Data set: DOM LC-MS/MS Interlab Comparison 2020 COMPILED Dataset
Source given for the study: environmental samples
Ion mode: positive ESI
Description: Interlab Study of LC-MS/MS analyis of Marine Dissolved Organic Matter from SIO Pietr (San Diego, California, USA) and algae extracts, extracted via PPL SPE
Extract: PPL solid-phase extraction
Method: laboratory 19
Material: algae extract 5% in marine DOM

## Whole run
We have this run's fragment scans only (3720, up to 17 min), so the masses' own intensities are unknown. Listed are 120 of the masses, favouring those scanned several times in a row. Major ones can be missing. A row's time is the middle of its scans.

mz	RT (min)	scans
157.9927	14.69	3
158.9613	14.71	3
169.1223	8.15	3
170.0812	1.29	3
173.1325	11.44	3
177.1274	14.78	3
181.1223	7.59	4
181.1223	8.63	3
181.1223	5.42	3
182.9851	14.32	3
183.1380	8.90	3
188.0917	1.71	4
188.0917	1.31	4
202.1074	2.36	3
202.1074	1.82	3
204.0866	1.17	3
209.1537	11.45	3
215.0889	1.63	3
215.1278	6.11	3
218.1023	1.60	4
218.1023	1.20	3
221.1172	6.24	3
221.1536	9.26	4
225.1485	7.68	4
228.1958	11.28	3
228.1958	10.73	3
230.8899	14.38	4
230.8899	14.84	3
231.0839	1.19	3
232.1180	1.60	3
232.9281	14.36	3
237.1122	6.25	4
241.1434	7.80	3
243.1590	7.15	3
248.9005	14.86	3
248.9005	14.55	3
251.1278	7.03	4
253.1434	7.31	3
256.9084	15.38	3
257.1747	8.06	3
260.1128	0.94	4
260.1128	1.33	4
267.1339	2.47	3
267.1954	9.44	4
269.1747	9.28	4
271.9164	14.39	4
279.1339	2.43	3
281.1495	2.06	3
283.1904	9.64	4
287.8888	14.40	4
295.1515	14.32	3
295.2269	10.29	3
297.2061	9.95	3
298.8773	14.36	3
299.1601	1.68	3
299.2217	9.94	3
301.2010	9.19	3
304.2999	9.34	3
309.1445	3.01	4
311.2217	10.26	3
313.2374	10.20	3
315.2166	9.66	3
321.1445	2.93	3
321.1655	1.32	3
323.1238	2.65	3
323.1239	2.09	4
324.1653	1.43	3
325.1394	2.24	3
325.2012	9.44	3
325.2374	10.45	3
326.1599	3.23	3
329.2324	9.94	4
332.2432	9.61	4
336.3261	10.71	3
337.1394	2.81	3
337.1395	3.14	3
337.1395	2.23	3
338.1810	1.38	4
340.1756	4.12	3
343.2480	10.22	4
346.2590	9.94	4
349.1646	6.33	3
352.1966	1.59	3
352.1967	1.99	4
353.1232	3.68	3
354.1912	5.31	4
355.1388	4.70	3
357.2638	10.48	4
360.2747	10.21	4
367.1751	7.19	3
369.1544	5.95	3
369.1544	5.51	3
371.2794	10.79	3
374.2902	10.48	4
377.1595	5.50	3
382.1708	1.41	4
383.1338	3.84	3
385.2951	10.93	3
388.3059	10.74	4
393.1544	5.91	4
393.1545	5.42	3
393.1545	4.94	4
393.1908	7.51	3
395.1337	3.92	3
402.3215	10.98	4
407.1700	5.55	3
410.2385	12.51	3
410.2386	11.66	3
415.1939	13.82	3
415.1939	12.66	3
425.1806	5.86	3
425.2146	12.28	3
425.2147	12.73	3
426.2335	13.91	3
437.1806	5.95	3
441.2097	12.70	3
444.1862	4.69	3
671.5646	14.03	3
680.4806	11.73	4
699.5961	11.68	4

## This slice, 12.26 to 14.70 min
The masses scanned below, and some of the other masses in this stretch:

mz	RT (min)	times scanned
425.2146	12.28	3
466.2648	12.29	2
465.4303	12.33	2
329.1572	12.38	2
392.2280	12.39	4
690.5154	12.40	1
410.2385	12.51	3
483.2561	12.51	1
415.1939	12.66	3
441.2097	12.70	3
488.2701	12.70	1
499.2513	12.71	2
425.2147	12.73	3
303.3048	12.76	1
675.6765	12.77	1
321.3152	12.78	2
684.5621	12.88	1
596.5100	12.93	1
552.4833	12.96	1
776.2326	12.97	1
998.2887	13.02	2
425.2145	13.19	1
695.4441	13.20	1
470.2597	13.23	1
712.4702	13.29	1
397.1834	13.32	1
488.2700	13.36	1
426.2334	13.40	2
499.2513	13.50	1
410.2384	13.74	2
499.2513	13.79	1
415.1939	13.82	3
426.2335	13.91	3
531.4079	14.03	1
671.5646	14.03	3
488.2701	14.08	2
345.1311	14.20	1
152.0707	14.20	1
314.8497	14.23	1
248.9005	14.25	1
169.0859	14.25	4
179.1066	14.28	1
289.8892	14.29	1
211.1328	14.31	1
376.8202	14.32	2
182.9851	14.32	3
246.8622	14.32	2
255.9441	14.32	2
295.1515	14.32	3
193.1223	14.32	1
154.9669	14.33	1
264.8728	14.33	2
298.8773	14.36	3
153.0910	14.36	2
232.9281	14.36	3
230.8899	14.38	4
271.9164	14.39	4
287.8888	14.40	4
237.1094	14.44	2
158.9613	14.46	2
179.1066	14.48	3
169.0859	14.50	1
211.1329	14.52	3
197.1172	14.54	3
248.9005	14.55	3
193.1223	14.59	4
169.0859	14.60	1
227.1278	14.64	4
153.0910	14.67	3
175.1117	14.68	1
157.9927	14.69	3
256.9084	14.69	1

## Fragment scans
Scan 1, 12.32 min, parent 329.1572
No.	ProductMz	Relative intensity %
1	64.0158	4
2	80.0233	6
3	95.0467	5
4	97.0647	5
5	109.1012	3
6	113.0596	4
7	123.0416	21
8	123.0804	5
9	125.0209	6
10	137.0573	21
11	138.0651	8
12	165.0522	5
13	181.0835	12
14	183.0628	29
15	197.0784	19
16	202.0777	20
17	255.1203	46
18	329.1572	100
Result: C14H26NaO7+; most likely C14H26O7 as [M+Na]+. No structure assigned. Estimated probability 0.80.
Fragment ions:
m/z 329.1572 C14H26NaO7+ precursor
m/z 255.1203 C11H20NaO5+
m/z 197.0784 C8H14NaO4+
m/z 183.0628 C7H12NaO4+
m/z 181.0835 C8H14NaO3+
m/z 165.0522 C7H10NaO3+
m/z 137.0573 C6H10NaO2+
m/z 125.0209 C4H6NaO3+
m/z 123.0416 C5H8NaO2+
m/z 113.0596 C6H9O2+
m/z 109.1012 C8H13+
m/z 97.0647 C6H9O+
m/z 95.0467 C4H8NaO+

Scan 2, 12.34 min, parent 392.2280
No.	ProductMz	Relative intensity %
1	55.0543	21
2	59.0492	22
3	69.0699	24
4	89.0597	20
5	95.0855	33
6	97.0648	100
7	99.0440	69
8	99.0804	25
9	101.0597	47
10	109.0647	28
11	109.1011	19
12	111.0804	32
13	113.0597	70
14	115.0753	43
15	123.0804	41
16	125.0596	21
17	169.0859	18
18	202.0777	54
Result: C18H34NO8+; most likely C18H30O8 as [M+NH4]+. No structure assigned. Estimated probability 0.82.
Fragment ions:
m/z 169.0859 C9H13O3+
m/z 125.0596 C7H9O2+
m/z 115.0753 C6H11O2+
m/z 113.0597 C6H9O2+
m/z 111.0804 C7H11O+
m/z 109.1011 C8H13+
m/z 109.0647 C7H9O+
m/z 101.0597 C5H9O2+
m/z 99.0804 C6H11O+
m/z 99.0440 C5H7O2+
m/z 97.0648 C6H9O+
m/z 95.0855 C7H11+
m/z 89.0597 C4H9O2+
m/z 69.0699 C5H9+
m/z 59.0492 C3H7O+
m/z 55.0543 C4H7+

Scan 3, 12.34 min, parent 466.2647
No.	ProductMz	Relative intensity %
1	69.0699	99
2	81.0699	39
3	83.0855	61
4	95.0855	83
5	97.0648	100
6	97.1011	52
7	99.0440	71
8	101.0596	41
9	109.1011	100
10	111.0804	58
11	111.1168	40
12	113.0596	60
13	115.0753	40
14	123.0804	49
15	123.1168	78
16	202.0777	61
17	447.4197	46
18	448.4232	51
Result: C21H40NO10+; most likely C21H36O10 as [M+NH4]+. No structure assigned. A better scan would help confirm this. Estimated probability 0.84.
Fragment ions:
m/z 123.1168 C9H15+
m/z 115.0753 C6H11O2+
m/z 113.0596 C6H9O2+
m/z 111.1168 C8H15+
m/z 111.0804 C7H11O+
m/z 109.1011 C8H13+
m/z 101.0596 C5H9O2+
m/z 99.0440 C5H7O2+
m/z 97.1011 C7H13+
m/z 97.0648 C6H9O+
m/z 95.0855 C7H11+
m/z 83.0855 C6H11+
m/z 81.0699 C6H9+
m/z 69.0699 C5H9+

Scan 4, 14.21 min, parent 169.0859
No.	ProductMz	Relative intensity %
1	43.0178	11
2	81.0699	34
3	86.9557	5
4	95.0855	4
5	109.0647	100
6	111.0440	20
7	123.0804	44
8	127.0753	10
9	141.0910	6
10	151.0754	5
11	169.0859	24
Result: Ion formula C9H13O3+; adduct and structure open. Estimated probability 1.00.
Fragment ions:
m/z 169.0859 C9H13O3+ precursor
m/z 151.0754 C9H11O2+
m/z 141.0910 C8H13O2+
m/z 127.0753 C7H11O2+
m/z 111.0440 C6H7O2+
m/z 109.0647 C7H9O+
m/z 95.0855 C7H11+
m/z 81.0699 C6H9+
m/z 43.0178 C2H3O+

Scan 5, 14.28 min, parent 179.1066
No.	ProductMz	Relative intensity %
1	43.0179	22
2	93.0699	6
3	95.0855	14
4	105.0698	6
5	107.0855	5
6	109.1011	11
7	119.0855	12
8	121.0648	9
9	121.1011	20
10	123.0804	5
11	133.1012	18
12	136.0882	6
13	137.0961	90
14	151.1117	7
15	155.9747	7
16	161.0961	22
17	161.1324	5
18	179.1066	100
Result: C11H15O2+; most likely C11H14O2 as [M+H]+. No structure assigned. Estimated probability 0.82. Class: Organooxygen compounds.
Fragment ions:
m/z 179.1066 C11H15O2+ precursor
m/z 161.0961 C11H13O+
m/z 151.1117 C10H15O+
m/z 137.0961 C9H13O+
m/z 133.1012 C10H13+
m/z 121.0648 C8H9O+
m/z 119.0855 C9H11+
m/z 109.1011 C8H13+
m/z 107.0855 C8H11+
m/z 105.0698 C8H9+
m/z 95.0855 C7H11+
m/z 93.0699 C7H9+
m/z 43.0179 C2H3O+
Chance of each structure for C11H14O2 [M+H]+:
3-acetyl-2,4,4-trimethylcyclohexa-2,5-dien-1-one, CC(=O)C1=C(C)C(=O)C=CC1(C)C 0.16
2,6-dimethyl-6-(2-oxopropyl)cyclohexa-2,4-dien-1-one, CC(=O)CC1(C)C=CC=C(C)C1=O 0.10
5-acetyl-4,6,6-trimethylcyclohexa-2,4-dien-1-one, CC(=O)C1=C(C)C=CC(=O)C1(C)C 0.07
other 0.67

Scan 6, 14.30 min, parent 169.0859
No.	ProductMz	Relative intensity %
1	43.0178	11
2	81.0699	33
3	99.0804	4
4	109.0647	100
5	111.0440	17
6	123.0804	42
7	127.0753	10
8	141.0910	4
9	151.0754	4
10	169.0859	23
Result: Ion formula C9H13O3+; adduct and structure open. Estimated probability 1.00.
Fragment ions:
m/z 169.0859 C9H13O3+ precursor
m/z 151.0754 C9H11O2+
m/z 141.0910 C8H13O2+
m/z 127.0753 C7H11O2+
m/z 111.0440 C6H7O2+
m/z 109.0647 C7H9O+
m/z 99.0804 C6H11O+
m/z 81.0699 C6H9+
m/z 43.0178 C2H3O+

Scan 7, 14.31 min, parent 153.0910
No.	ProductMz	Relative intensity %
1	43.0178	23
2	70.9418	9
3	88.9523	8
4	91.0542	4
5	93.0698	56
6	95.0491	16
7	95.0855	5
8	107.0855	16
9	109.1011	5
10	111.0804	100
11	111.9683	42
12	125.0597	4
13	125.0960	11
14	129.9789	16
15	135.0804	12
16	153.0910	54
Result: Ion formula C9H13O2+; adduct and structure open. Estimated probability 0.99.
Fragment ions:
m/z 153.0910 C9H13O2+ precursor
m/z 135.0804 C9H11O+
m/z 125.0960 C8H13O+
m/z 125.0597 C7H9O2+
m/z 111.0804 C7H11O+
m/z 109.1011 C8H13+
m/z 107.0855 C8H11+
m/z 95.0855 C7H11+
m/z 95.0491 C6H7O+
m/z 93.0698 C7H9+
m/z 91.0542 C7H7+
m/z 43.0178 C2H3O+

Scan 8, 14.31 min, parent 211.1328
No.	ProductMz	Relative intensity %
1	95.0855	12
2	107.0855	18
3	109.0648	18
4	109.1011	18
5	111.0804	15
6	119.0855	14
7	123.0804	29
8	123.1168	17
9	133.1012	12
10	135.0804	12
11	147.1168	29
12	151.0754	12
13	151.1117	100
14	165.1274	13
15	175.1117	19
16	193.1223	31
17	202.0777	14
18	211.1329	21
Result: Ion formula C12H19O3+; adduct and structure open. Estimated probability 1.00.
Fragment ions:
m/z 211.1329 C12H19O3+ precursor
m/z 193.1223 C12H17O2+
m/z 175.1117 C12H15O+
m/z 165.1274 C11H17O+
m/z 151.1117 C10H15O+
m/z 151.0754 C9H11O2+
m/z 147.1168 C11H15+
m/z 135.0804 C9H11O+
m/z 133.1012 C10H13+
m/z 123.1168 C9H15+
m/z 119.0855 C9H11+
m/z 111.0804 C7H11O+
m/z 109.1011 C8H13+
m/z 109.0648 C7H9O+
m/z 107.0855 C8H11+
m/z 95.0855 C7H11+

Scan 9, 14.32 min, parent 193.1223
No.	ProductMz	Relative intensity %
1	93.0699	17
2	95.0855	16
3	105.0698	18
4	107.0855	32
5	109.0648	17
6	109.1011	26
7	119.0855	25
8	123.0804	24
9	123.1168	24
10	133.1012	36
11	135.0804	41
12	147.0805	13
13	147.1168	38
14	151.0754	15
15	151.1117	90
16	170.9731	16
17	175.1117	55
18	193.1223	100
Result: Ion formula C12H17O2+; adduct and structure open. Estimated probability 1.00.
Fragment ions:
m/z 193.1223 C12H17O2+ precursor
m/z 175.1117 C12H15O+
m/z 151.1117 C10H15O+
m/z 151.0754 C9H11O2+
m/z 147.1168 C11H15+
m/z 147.0805 C10H11O+
m/z 135.0804 C9H11O+
m/z 133.1012 C10H13+
m/z 123.1168 C9H15+
m/z 119.0855 C9H11+
m/z 109.1011 C8H13+
m/z 109.0648 C7H9O+
m/z 107.0855 C8H11+
m/z 105.0698 C8H9+
m/z 95.0855 C7H11+
m/z 93.0699 C7H9+

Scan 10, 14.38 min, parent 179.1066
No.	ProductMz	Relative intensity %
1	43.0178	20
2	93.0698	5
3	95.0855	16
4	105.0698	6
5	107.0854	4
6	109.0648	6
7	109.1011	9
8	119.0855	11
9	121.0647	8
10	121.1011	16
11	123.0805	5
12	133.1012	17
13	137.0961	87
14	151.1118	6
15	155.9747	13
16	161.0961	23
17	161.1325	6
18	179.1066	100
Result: Ion formula C11H15O2+; adduct and structure open. Estimated probability 1.00. Class: Organooxygen compounds.
Fragment ions:
m/z 179.1066 C11H15O2+ precursor
m/z 161.0961 C11H13O+
m/z 151.1118 C10H15O+
m/z 137.0961 C9H13O+
m/z 133.1012 C10H13+
m/z 121.0647 C8H9O+
m/z 119.0855 C9H11+
m/z 109.1011 C8H13+
m/z 109.0648 C7H9O+
m/z 107.0854 C8H11+
m/z 105.0698 C8H9+
m/z 95.0855 C7H11+
m/z 93.0698 C7H9+
m/z 43.0178 C2H3O+

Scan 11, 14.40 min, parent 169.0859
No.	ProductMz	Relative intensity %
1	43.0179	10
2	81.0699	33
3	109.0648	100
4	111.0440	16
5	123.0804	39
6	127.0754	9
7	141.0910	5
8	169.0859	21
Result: Ion formula C9H13O3+; adduct and structure open. Estimated probability 1.00.
Fragment ions:
m/z 169.0859 C9H13O3+ precursor
m/z 141.0910 C8H13O2+
m/z 127.0754 C7H11O2+
m/z 111.0440 C6H7O2+
m/z 109.0648 C7H9O+
m/z 81.0699 C6H9+
m/z 43.0179 C2H3O+

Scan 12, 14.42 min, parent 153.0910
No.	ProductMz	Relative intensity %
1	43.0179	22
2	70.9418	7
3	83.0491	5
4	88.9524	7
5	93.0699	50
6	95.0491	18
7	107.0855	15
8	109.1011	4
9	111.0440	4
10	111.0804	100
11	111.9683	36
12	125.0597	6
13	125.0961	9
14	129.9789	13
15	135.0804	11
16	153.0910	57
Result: Ion formula C9H13O2+; adduct and structure open. Estimated probability 0.99.
Fragment ions:
m/z 153.0910 C9H13O2+ precursor
m/z 135.0804 C9H11O+
m/z 125.0961 C8H13O+
m/z 125.0597 C7H9O2+
m/z 111.0804 C7H11O+
m/z 111.0440 C6H7O2+
m/z 109.1011 C8H13+
m/z 107.0855 C8H11+
m/z 95.0491 C6H7O+
m/z 93.0699 C7H9+
m/z 83.0491 C5H7O+
m/z 43.0179 C2H3O+

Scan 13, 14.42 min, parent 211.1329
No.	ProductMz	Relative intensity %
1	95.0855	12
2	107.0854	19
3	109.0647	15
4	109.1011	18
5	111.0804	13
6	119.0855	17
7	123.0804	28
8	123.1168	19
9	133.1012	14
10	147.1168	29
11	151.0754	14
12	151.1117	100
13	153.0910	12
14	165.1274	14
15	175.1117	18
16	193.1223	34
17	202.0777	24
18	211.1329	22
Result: Ion formula C12H19O3+; adduct and structure open. Estimated probability 1.00.
Fragment ions:
m/z 211.1329 C12H19O3+ precursor
m/z 193.1223 C12H17O2+
m/z 175.1117 C12H15O+
m/z 165.1274 C11H17O+
m/z 153.0910 C9H13O2+
m/z 151.1117 C10H15O+
m/z 151.0754 C9H11O2+
m/z 147.1168 C11H15+
m/z 133.1012 C10H13+
m/z 123.1168 C9H15+
m/z 119.0855 C9H11+
m/z 111.0804 C7H11O+
m/z 109.1011 C8H13+
m/z 109.0647 C7H9O+
m/z 107.0854 C8H11+
m/z 95.0855 C7H11+

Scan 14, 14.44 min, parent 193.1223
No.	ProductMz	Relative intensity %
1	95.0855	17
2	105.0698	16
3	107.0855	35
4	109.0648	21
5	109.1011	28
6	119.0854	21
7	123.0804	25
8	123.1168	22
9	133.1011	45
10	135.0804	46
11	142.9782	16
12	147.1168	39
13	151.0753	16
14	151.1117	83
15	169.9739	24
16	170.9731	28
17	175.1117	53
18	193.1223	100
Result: Ion formula C12H17O2+; adduct and structure open. Estimated probability 1.00.
Fragment ions:
m/z 193.1223 C12H17O2+ precursor
m/z 175.1117 C12H15O+
m/z 151.1117 C10H15O+
m/z 151.0753 C9H11O2+
m/z 147.1168 C11H15+
m/z 135.0804 C9H11O+
m/z 133.1011 C10H13+
m/z 123.1168 C9H15+
m/z 119.0854 C9H11+
m/z 109.1011 C8H13+
m/z 109.0648 C7H9O+
m/z 107.0855 C8H11+
m/z 105.0698 C8H9+
m/z 95.0855 C7H11+

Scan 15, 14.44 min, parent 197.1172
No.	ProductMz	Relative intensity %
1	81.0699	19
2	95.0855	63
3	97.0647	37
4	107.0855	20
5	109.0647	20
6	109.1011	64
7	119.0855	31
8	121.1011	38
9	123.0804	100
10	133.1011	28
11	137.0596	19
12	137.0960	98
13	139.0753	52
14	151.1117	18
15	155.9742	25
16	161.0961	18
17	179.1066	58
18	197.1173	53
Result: Ion formula C11H17O3+; adduct and structure open. Estimated probability 1.00.
Fragment ions:
m/z 197.1173 C11H17O3+ precursor
m/z 179.1066 C11H15O2+
m/z 161.0961 C11H13O+
m/z 151.1117 C10H15O+
m/z 139.0753 C8H11O2+
m/z 137.0960 C9H13O+
m/z 137.0596 C8H9O2+
m/z 133.1011 C10H13+
m/z 119.0855 C9H11+
m/z 109.1011 C8H13+
m/z 109.0647 C7H9O+
m/z 107.0855 C8H11+
m/z 97.0647 C6H9O+
m/z 95.0855 C7H11+
m/z 81.0699 C6H9+

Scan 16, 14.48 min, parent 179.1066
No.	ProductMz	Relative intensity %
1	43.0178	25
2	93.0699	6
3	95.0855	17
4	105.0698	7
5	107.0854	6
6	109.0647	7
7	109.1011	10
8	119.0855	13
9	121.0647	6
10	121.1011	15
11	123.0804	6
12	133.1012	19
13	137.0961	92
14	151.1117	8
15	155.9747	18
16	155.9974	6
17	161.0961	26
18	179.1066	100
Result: Ion formula C11H15O2+; adduct and structure open. Estimated probability 1.00. Class: Organooxygen compounds.
Fragment ions:
m/z 179.1066 C11H15O2+ precursor
m/z 161.0961 C11H13O+
m/z 151.1117 C10H15O+
m/z 137.0961 C9H13O+
m/z 133.1012 C10H13+
m/z 121.0647 C8H9O+
m/z 119.0855 C9H11+
m/z 109.1011 C8H13+
m/z 109.0647 C7H9O+
m/z 107.0854 C8H11+
m/z 105.0698 C8H9+
m/z 95.0855 C7H11+
m/z 93.0699 C7H9+
m/z 43.0178 C2H3O+

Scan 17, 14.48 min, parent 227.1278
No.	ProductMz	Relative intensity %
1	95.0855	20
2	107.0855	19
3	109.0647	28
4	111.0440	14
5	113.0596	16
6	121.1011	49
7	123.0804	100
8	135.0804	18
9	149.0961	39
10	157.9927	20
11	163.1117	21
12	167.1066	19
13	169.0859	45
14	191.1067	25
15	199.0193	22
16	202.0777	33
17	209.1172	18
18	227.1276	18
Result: C12H19O4+; most likely C12H18O4 as [M+H]+. No structure assigned. Estimated probability 0.82.
Fragment ions:
m/z 227.1276 C12H19O4+ precursor
m/z 209.1172 C12H17O3+
m/z 191.1067 C12H15O2+
m/z 169.0859 C9H13O3+
m/z 167.1066 C10H15O2+
m/z 163.1117 C11H15O+
m/z 149.0961 C10H13O+
m/z 135.0804 C9H11O+
m/z 113.0596 C6H9O2+
m/z 111.0440 C6H7O2+
m/z 109.0647 C7H9O+
m/z 107.0855 C8H11+
m/z 95.0855 C7H11+

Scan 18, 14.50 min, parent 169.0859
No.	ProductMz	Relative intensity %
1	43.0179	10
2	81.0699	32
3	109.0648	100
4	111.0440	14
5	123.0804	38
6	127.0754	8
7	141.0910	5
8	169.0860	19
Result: Ion formula C9H13O3+; adduct and structure open. Estimated probability 1.00.
Fragment ions:
m/z 169.0860 C9H13O3+ precursor
m/z 141.0910 C8H13O2+
m/z 127.0754 C7H11O2+
m/z 111.0440 C6H7O2+
m/z 109.0648 C7H9O+
m/z 81.0699 C6H9+
m/z 43.0179 C2H3O+

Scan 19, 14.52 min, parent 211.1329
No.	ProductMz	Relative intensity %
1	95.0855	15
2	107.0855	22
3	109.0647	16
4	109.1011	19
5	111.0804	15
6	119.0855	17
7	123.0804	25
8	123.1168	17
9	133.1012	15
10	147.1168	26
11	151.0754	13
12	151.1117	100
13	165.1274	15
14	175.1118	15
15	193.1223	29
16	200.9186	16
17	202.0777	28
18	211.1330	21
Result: C12H19O3+; most likely C12H18O3 as [M+H]+. No structure assigned. Estimated probability 0.93.
Fragment ions:
m/z 211.1330 C12H19O3+ precursor
m/z 193.1223 C12H17O2+
m/z 175.1118 C12H15O+
m/z 165.1274 C11H17O+
m/z 151.1117 C10H15O+
m/z 151.0754 C9H11O2+
m/z 147.1168 C11H15+
m/z 133.1012 C10H13+
m/z 123.1168 C9H15+
m/z 119.0855 C9H11+
m/z 111.0804 C7H11O+
m/z 109.1011 C8H13+
m/z 109.0647 C7H9O+
m/z 107.0855 C8H11+
m/z 95.0855 C7H11+

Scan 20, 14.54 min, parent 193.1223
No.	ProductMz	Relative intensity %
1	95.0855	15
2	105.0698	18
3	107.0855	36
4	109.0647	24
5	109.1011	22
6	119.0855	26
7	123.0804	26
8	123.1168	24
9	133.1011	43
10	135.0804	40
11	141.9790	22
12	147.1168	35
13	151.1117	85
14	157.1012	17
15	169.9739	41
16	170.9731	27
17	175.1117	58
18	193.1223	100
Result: Ion formula C12H17O2+; adduct and structure open. Estimated probability 1.00.
Fragment ions:
m/z 193.1223 C12H17O2+ precursor
m/z 175.1117 C12H15O+
m/z 157.1012 C12H13+
m/z 151.1117 C10H15O+
m/z 147.1168 C11H15+
m/z 135.0804 C9H11O+
m/z 133.1011 C10H13+
m/z 123.1168 C9H15+
m/z 119.0855 C9H11+
m/z 109.1011 C8H13+
m/z 109.0647 C7H9O+
m/z 107.0855 C8H11+
m/z 105.0698 C8H9+
m/z 95.0855 C7H11+

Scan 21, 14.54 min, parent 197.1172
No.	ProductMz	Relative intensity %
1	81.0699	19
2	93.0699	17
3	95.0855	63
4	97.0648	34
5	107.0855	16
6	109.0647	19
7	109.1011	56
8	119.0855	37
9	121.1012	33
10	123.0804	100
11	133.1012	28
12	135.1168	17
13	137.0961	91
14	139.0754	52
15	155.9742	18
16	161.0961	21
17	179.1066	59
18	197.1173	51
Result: Ion formula C11H17O3+; adduct and structure open. Estimated probability 0.99.
Fragment ions:
m/z 197.1173 C11H17O3+ precursor
m/z 179.1066 C11H15O2+
m/z 161.0961 C11H13O+
m/z 139.0754 C8H11O2+
m/z 137.0961 C9H13O+
m/z 135.1168 C10H15+
m/z 133.1012 C10H13+
m/z 119.0855 C9H11+
m/z 109.1011 C8H13+
m/z 109.0647 C7H9O+
m/z 107.0855 C8H11+
m/z 97.0648 C6H9O+
m/z 95.0855 C7H11+
m/z 93.0699 C7H9+
m/z 81.0699 C6H9+

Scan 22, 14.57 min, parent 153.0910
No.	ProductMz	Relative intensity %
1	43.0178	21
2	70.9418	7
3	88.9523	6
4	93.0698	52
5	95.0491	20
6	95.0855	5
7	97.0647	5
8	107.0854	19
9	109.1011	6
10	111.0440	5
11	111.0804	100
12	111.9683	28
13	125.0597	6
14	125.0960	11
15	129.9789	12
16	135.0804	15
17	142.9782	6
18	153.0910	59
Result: Ion formula C9H13O2+; adduct and structure open. Estimated probability 0.99.
Fragment ions:
m/z 153.0910 C9H13O2+ precursor
m/z 135.0804 C9H11O+
m/z 125.0960 C8H13O+
m/z 125.0597 C7H9O2+
m/z 111.0804 C7H11O+
m/z 111.0440 C6H7O2+
m/z 109.1011 C8H13+
m/z 107.0854 C8H11+
m/z 97.0647 C6H9O+
m/z 95.0855 C7H11+
m/z 95.0491 C6H7O+
m/z 93.0698 C7H9+
m/z 43.0178 C2H3O+

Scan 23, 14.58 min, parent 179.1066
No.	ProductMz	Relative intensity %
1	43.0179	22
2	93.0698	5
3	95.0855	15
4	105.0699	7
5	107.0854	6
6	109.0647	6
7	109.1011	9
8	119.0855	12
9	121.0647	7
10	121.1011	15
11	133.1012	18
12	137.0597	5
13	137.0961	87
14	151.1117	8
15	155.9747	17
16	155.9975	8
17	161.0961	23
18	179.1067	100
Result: Ion formula C11H15O2+; adduct and structure open. Estimated probability 1.00. Class: Organooxygen compounds.
Fragment ions:
m/z 179.1067 C11H15O2+ precursor
m/z 161.0961 C11H13O+
m/z 151.1117 C10H15O+
m/z 137.0961 C9H13O+
m/z 137.0597 C8H9O2+
m/z 133.1012 C10H13+
m/z 121.0647 C8H9O+
m/z 119.0855 C9H11+
m/z 109.1011 C8H13+
m/z 109.0647 C7H9O+
m/z 107.0854 C8H11+
m/z 105.0699 C8H9+
m/z 95.0855 C7H11+
m/z 93.0698 C7H9+
m/z 43.0179 C2H3O+

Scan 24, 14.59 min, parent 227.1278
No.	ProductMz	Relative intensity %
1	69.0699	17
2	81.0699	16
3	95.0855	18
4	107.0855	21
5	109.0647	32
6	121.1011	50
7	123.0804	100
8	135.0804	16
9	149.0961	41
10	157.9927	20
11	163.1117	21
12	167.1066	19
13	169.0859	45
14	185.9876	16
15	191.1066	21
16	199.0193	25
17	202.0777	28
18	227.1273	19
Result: C12H19O4+; most likely C12H18O4 as [M+H]+. No structure assigned. Estimated probability 0.73.
Fragment ions:
m/z 227.1273 C12H19O4+ precursor
m/z 191.1066 C12H15O2+
m/z 169.0859 C9H13O3+
m/z 167.1066 C10H15O2+
m/z 163.1117 C11H15O+
m/z 149.0961 C10H13O+
m/z 135.0804 C9H11O+
m/z 109.0647 C7H9O+
m/z 107.0855 C8H11+
m/z 95.0855 C7H11+
m/z 81.0699 C6H9+
m/z 69.0699 C5H9+

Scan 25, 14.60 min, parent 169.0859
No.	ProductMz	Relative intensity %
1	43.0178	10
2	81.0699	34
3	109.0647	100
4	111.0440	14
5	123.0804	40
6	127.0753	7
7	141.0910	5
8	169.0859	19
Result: Ion formula C9H13O3+; adduct and structure open. Estimated probability 1.00.
Fragment ions:
m/z 169.0859 C9H13O3+ precursor
m/z 141.0910 C8H13O2+
m/z 127.0753 C7H11O2+
m/z 111.0440 C6H7O2+
m/z 109.0647 C7H9O+
m/z 81.0699 C6H9+
m/z 43.0178 C2H3O+

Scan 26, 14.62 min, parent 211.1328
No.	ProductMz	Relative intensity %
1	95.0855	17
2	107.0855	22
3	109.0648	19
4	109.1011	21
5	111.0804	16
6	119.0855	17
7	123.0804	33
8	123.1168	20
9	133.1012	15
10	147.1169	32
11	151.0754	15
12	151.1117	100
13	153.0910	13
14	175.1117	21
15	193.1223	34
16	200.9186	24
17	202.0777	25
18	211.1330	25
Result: C12H19O3+; most likely C12H18O3 as [M+H]+. No structure assigned. Estimated probability 0.83.
Fragment ions:
m/z 211.1330 C12H19O3+ precursor
m/z 193.1223 C12H17O2+
m/z 175.1117 C12H15O+
m/z 153.0910 C9H13O2+
m/z 151.1117 C10H15O+
m/z 151.0754 C9H11O2+
m/z 147.1169 C11H15+
m/z 133.1012 C10H13+
m/z 123.1168 C9H15+
m/z 119.0855 C9H11+
m/z 111.0804 C7H11O+
m/z 109.1011 C8H13+
m/z 109.0648 C7H9O+
m/z 107.0855 C8H11+
m/z 95.0855 C7H11+

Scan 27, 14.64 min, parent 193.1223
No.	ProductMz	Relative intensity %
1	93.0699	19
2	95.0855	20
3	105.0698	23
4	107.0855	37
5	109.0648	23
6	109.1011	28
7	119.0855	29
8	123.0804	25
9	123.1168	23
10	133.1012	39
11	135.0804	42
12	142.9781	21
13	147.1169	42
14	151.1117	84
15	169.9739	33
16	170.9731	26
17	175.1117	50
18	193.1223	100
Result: Ion formula C12H17O2+; adduct and structure open. Estimated probability 1.00.
Fragment ions:
m/z 193.1223 C12H17O2+ precursor
m/z 175.1117 C12H15O+
m/z 151.1117 C10H15O+
m/z 147.1169 C11H15+
m/z 135.0804 C9H11O+
m/z 133.1012 C10H13+
m/z 123.1168 C9H15+
m/z 119.0855 C9H11+
m/z 109.1011 C8H13+
m/z 109.0648 C7H9O+
m/z 107.0855 C8H11+
m/z 105.0698 C8H9+
m/z 95.0855 C7H11+
m/z 93.0699 C7H9+

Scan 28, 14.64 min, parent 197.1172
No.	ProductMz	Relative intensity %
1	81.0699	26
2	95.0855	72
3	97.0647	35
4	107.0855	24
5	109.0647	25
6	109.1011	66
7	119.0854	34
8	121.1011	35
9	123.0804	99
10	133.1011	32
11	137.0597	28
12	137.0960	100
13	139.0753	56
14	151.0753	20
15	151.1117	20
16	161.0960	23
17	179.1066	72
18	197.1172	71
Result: Ion formula C11H17O3+; adduct and structure open. Estimated probability 1.00.
Fragment ions:
m/z 197.1172 C11H17O3+ precursor
m/z 179.1066 C11H15O2+
m/z 161.0960 C11H13O+
m/z 151.1117 C10H15O+
m/z 151.0753 C9H11O2+
m/z 139.0753 C8H11O2+
m/z 137.0960 C9H13O+
m/z 137.0597 C8H9O2+
m/z 133.1011 C10H13+
m/z 119.0854 C9H11+
m/z 109.1011 C8H13+
m/z 109.0647 C7H9O+
m/z 107.0855 C8H11+
m/z 97.0647 C6H9O+
m/z 95.0855 C7H11+
m/z 81.0699 C6H9+

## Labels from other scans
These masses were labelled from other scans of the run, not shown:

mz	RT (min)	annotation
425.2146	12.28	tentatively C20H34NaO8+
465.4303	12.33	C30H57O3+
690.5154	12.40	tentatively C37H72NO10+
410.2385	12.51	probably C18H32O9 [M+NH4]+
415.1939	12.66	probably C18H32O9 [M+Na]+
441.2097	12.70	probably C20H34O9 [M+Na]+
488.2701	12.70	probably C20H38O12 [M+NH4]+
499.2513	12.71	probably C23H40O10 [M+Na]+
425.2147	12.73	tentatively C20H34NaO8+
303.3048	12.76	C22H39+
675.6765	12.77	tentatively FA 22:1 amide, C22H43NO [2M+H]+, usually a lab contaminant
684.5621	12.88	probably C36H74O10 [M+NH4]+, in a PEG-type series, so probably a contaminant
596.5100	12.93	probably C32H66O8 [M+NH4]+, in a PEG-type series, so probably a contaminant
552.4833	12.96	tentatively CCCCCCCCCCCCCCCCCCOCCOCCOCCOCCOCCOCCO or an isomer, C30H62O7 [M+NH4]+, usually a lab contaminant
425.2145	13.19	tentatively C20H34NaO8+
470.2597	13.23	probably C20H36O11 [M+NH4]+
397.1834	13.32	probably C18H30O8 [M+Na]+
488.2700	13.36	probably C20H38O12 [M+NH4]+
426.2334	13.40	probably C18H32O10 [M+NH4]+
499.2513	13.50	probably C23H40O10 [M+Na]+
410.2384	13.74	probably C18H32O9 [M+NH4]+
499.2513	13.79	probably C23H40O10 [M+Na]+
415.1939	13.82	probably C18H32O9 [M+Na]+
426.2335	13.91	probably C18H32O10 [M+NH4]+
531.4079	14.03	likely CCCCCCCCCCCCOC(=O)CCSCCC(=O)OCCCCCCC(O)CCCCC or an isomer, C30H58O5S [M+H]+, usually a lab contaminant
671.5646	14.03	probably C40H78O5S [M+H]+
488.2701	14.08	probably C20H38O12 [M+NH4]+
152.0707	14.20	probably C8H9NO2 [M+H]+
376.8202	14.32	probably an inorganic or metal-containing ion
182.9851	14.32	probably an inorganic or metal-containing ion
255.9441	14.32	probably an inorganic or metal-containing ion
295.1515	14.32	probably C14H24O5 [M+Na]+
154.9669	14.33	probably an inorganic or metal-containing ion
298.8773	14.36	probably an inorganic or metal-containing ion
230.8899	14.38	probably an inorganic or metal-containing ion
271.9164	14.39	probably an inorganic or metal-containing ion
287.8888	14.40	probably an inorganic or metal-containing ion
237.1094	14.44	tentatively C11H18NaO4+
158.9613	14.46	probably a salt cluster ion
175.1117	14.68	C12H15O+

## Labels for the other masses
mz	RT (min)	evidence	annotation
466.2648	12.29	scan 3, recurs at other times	probably C21H36O10 [M+NH4]+ (perhaps background, or a peak's tail)
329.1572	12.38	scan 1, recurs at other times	probably C14H26O7 [M+Na]+ (perhaps background, or a peak's tail)
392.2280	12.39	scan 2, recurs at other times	probably C18H30O8 [M+NH4]+ (perhaps background, or a peak's tail)
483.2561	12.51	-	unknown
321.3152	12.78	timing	probably [M+H-NH3]+ of the molecule that gives 675.6765 (tentatively FA 22:1 amide), usually a lab contaminant
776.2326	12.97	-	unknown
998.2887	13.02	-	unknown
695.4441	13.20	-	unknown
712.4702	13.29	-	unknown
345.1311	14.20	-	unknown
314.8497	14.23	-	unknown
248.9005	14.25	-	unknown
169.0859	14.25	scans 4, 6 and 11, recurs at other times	C9H13O3+ (perhaps background, or a peak's tail)
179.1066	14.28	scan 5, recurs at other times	probably C11H14O2 [M+H]+ (perhaps background, or a peak's tail)
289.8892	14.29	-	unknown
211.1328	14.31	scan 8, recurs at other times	C12H19O3+ (perhaps background, or a peak's tail)
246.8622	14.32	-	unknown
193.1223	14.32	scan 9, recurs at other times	C12H17O2+ (perhaps background, or a peak's tail)
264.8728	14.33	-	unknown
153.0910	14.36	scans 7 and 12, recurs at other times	C9H13O2+ (perhaps background, or a peak's tail)
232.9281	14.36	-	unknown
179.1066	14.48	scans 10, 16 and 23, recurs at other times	C11H15O2+ (perhaps background, or a peak's tail)
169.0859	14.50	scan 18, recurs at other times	C9H13O3+ (perhaps background, or a peak's tail)
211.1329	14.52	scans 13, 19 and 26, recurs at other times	probably C12H18O3 [M+H]+ (perhaps background, or a peak's tail)
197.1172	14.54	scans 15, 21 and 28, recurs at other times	C11H17O3+ (perhaps background, or a peak's tail)
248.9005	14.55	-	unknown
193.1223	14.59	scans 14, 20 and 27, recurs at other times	C12H17O2+ (perhaps background, or a peak's tail)
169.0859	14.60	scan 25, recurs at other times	C9H13O3+ (perhaps background, or a peak's tail)
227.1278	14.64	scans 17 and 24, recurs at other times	probably C12H18O4 [M+H]+ (perhaps background, or a peak's tail)
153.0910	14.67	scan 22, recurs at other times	C9H13O2+ (perhaps background, or a peak's tail)
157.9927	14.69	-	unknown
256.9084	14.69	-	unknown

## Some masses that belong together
- At 12.77 min, 2 masses probably come from one molecule, tentatively FA 22:1 amide (C22H43NO), usually a lab contaminant: 675.6765 [2M+H]+ and 321.3152 [M+H-NH3]+.